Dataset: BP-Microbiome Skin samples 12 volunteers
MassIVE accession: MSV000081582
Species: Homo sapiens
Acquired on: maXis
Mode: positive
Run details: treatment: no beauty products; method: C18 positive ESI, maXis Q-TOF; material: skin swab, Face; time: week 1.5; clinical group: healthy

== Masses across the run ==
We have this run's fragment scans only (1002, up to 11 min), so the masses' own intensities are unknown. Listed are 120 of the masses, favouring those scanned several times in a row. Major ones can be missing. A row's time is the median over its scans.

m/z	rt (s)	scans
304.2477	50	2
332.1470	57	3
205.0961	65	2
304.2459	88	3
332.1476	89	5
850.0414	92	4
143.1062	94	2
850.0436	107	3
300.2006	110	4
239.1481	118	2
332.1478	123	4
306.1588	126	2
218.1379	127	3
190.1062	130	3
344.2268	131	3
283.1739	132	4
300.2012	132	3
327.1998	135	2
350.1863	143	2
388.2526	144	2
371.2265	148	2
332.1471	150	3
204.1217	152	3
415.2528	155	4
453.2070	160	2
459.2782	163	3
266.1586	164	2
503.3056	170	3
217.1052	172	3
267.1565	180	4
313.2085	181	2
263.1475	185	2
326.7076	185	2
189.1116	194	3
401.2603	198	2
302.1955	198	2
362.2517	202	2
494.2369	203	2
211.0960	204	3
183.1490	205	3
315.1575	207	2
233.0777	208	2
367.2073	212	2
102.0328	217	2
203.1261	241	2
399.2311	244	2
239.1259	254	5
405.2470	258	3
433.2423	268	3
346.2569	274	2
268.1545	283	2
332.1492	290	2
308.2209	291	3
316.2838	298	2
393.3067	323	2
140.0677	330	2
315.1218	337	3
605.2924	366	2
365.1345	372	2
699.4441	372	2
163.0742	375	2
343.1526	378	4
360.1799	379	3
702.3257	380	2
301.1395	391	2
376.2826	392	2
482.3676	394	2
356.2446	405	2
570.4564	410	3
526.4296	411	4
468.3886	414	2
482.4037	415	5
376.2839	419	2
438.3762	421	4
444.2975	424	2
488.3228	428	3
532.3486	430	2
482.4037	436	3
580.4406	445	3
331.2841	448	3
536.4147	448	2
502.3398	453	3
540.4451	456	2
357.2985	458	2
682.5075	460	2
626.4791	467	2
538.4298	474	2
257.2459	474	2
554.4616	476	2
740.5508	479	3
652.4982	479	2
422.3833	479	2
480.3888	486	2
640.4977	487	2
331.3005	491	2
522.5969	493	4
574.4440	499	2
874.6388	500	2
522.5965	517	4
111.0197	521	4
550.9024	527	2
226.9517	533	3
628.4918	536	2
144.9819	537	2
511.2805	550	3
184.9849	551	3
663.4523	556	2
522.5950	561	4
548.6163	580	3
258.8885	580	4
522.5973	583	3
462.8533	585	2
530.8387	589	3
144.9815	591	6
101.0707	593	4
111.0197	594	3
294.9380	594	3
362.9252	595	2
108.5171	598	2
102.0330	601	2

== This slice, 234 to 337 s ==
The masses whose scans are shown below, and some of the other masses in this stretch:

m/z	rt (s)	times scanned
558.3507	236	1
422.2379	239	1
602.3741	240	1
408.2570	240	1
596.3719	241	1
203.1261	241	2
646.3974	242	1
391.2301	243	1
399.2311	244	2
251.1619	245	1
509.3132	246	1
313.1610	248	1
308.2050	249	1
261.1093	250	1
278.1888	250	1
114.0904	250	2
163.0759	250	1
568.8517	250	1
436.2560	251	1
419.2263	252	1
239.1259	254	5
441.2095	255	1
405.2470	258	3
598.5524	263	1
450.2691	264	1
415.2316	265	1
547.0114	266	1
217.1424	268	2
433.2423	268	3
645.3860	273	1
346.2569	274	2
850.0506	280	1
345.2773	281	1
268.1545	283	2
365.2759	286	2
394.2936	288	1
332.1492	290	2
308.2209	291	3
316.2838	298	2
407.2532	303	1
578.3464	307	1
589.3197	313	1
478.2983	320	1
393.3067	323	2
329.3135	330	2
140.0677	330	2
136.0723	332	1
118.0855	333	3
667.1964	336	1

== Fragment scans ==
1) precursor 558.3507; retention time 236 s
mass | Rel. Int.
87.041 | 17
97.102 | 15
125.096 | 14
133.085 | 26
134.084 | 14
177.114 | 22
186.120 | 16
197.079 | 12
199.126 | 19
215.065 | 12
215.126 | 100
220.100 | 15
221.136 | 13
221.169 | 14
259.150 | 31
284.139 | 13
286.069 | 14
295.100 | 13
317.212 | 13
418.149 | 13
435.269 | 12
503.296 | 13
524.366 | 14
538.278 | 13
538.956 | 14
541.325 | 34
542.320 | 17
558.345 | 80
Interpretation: The ion is C25H52NO12+. A better scan would help confirm this.

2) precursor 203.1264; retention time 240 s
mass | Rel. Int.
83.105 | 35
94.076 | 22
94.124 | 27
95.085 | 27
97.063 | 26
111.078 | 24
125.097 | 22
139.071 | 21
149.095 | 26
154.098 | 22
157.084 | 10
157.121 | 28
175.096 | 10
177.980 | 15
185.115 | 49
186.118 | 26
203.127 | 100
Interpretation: The ion is C10H19O4+. A better scan would help confirm this.

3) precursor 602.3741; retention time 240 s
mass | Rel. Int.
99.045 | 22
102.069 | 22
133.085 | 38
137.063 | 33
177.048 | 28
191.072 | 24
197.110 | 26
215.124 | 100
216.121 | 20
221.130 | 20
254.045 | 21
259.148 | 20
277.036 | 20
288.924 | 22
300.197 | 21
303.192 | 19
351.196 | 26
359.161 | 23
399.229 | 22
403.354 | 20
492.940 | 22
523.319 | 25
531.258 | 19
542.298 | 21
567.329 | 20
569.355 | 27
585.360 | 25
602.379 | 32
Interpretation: The ion is C27H56NO13+. A better scan would help confirm this.

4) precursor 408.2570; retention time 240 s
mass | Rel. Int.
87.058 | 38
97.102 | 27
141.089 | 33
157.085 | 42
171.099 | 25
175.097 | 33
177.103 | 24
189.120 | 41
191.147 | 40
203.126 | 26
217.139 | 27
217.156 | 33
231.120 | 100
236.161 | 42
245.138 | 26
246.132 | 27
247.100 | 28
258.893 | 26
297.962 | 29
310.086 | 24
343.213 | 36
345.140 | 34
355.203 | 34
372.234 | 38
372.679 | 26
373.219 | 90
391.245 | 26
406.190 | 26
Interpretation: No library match. Formula: undetermined. Precursor loses H2O + NH3 to 373.219, 2 H2O to 372.234. By mass alone: 97.102 C7H13+.

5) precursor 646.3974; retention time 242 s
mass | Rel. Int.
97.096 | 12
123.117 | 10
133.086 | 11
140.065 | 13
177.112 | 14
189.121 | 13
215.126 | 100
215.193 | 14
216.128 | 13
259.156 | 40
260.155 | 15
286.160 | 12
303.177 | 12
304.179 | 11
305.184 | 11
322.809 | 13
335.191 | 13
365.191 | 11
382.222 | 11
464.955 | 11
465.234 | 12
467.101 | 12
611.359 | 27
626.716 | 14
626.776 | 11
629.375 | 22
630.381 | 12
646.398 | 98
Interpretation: Best ion formula, uncertain: C29H60NO14+. This spectrum alone may not be enough to confirm it.
Peak formulas, by exact mass:
- 123.117: C9H15+
- 133.086: C6H13O3+
- 177.112: C8H17O4+
- 215.126: C11H19O4+
- 286.160: C21H20N+
- 303.177: C22H23O+
- 611.359: C29H55O13+ loss of H2O + NH3
- 629.375: C29H57O14+ loss of NH3
- 646.398: C29H60NO14+ (precursor)

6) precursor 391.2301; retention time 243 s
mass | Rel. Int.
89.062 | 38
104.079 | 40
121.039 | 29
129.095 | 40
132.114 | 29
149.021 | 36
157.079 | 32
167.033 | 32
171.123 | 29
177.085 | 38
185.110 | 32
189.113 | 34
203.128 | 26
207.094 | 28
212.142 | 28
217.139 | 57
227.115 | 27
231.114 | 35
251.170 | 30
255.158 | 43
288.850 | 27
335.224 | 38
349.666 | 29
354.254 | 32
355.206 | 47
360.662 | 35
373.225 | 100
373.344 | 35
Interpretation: Best ion formula, uncertain: C20H33F2O5+. A better scan would help confirm this. Some main peaks are unassigned, so the spectrum may be mixed.

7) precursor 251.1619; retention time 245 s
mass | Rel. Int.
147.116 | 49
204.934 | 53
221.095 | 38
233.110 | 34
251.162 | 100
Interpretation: The ion is C15H23O3+. A better scan would help confirm this.

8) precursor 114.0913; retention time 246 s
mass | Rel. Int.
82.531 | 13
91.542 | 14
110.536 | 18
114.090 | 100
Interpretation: Best ion formula, uncertain: C6H12NO+. A better scan would help confirm this.

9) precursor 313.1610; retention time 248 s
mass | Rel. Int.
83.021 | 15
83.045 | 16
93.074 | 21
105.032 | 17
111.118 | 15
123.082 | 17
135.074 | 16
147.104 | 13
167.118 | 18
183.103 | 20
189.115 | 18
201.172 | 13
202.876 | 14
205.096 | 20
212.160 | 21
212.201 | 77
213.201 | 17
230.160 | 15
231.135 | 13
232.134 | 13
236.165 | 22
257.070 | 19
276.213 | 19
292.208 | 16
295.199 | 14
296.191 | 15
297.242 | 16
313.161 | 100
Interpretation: Best ion formula, uncertain: C14H26NaO6+. Another ion of the same compound would help confirm this. Some main peaks are unassigned, so the spectrum may be mixed.

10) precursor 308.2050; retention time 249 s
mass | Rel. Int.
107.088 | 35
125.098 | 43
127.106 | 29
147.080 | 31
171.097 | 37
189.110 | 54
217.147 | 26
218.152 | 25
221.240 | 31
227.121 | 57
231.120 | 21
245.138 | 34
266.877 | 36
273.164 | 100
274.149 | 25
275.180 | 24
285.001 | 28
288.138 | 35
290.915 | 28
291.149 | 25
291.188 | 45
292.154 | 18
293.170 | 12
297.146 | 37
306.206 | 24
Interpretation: Best ion formula, uncertain: C14H30NO6+. A better scan would help confirm this. Some main peaks are unassigned, so the spectrum may be mixed.

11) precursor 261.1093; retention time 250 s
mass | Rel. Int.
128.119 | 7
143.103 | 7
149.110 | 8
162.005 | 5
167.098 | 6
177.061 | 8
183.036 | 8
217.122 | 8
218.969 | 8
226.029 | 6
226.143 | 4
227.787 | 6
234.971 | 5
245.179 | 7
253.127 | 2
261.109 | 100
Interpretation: Best ion formula, uncertain: C13H18NaO4+. A better scan would help confirm this.

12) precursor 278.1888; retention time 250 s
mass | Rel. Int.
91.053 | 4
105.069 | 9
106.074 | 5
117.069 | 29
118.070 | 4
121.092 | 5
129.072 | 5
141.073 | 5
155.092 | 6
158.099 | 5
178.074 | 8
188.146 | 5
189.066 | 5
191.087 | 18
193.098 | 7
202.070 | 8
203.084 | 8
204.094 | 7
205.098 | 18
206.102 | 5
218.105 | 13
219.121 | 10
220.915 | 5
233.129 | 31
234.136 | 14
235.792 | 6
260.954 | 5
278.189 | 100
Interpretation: The ion is C20H24N+.

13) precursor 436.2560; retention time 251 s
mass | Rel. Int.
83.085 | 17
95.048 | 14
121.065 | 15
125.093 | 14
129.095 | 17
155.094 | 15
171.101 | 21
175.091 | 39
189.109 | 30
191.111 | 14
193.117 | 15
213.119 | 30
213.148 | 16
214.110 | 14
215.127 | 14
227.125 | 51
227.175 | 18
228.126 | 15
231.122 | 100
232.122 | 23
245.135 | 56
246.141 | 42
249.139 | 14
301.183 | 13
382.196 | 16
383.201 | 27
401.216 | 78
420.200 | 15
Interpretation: The ion is C20H38NO9+. A better scan would help confirm this. Some main peaks are unassigned, so the spectrum may be mixed.

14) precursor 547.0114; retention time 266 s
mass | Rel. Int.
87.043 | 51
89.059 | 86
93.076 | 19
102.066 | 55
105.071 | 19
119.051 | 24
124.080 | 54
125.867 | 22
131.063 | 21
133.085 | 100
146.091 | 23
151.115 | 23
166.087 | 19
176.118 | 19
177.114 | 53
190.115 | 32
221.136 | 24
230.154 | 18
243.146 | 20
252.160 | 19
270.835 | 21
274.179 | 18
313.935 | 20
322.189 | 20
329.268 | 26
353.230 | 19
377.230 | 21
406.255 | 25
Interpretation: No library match. Formula: undetermined. By mass alone: 89.059 C4H9O2+, 87.043 C4H7O2+. Often a marker: 89.059 (polyethylene glycol unit); isomers are possible.

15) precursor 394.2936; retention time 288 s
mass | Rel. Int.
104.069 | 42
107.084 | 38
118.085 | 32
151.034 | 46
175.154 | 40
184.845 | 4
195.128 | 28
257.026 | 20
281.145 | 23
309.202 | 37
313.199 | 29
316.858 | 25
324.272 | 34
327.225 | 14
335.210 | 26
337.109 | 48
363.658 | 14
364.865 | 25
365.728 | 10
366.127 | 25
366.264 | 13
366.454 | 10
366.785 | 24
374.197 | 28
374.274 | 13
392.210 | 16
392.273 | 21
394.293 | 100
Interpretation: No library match. Formula: undetermined. Precursor loses C2H4 to 366.264. By mass alone: 118.085 C5H12NO2+, 104.069 C4H10NO2+.

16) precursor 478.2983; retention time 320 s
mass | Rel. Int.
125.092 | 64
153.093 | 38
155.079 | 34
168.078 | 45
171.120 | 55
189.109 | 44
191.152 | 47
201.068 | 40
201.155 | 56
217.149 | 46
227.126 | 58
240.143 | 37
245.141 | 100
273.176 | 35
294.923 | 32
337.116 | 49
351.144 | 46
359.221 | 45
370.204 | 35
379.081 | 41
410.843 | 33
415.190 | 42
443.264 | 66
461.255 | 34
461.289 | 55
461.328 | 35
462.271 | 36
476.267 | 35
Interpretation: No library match. Formula: undetermined. Precursor loses H2O + NH3 to 443.264.

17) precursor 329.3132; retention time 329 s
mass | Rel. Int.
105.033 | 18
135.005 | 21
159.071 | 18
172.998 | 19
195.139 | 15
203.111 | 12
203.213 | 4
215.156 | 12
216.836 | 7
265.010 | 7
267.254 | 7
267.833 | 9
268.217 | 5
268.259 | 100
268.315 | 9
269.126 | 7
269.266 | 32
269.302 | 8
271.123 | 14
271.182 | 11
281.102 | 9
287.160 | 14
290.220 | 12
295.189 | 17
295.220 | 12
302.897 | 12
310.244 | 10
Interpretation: The ion is C19H41N2O2+. A better scan would help confirm this. Some main peaks are unassigned, so the spectrum may be mixed.

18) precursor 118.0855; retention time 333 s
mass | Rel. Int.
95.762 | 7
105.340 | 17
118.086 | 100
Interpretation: Best ion formula, uncertain: C5H12NO2+. A better scan would help confirm this.

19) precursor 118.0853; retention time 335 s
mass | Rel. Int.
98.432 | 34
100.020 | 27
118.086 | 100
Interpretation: Best ion formula, uncertain: C5H12NO2+. A better scan would help confirm this.

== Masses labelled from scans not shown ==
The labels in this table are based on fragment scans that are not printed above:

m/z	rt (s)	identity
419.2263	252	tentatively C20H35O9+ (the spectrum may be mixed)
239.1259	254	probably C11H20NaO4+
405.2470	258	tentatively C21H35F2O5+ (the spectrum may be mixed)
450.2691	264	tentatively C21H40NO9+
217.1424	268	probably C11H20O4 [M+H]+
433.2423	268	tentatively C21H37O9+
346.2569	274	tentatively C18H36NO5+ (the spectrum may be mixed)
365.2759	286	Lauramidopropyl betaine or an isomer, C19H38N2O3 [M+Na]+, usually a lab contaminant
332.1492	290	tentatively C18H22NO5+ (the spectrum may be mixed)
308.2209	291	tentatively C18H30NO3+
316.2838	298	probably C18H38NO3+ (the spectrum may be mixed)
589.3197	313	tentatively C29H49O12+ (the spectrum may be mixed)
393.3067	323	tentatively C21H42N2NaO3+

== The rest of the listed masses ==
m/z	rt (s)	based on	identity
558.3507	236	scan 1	probably C25H52NO12+
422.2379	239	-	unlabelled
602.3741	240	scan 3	probably C27H56NO13+
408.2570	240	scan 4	unlabelled
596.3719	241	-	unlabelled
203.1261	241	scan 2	probably C10H19O4+
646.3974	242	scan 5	tentatively C29H60NO14+
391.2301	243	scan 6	tentatively C20H33F2O5+ (the spectrum may be mixed)
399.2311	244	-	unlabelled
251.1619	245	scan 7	probably C15H23O3+
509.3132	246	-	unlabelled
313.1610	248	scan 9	tentatively C14H26NaO6+ (the spectrum may be mixed)
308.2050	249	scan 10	tentatively C14H30NO6+ (the spectrum may be mixed)
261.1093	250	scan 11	tentatively C13H18NaO4+
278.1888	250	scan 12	probably C20H24N+
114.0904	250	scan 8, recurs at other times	tentatively C6H12NO+ (perhaps background, or a peak's tail)
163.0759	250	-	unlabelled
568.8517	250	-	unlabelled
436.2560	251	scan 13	probably C20H38NO9+ (the spectrum may be mixed)
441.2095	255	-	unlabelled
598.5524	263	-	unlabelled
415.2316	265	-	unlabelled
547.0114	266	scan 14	unlabelled
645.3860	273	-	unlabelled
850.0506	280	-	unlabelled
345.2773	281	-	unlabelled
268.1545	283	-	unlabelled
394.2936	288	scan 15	unlabelled
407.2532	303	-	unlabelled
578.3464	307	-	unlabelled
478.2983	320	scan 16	unlabelled
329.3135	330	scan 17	probably C19H41N2O2+ (the spectrum may be mixed)
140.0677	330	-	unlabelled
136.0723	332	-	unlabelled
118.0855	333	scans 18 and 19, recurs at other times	tentatively C5H12NO2+ (perhaps background, or a peak's tail)
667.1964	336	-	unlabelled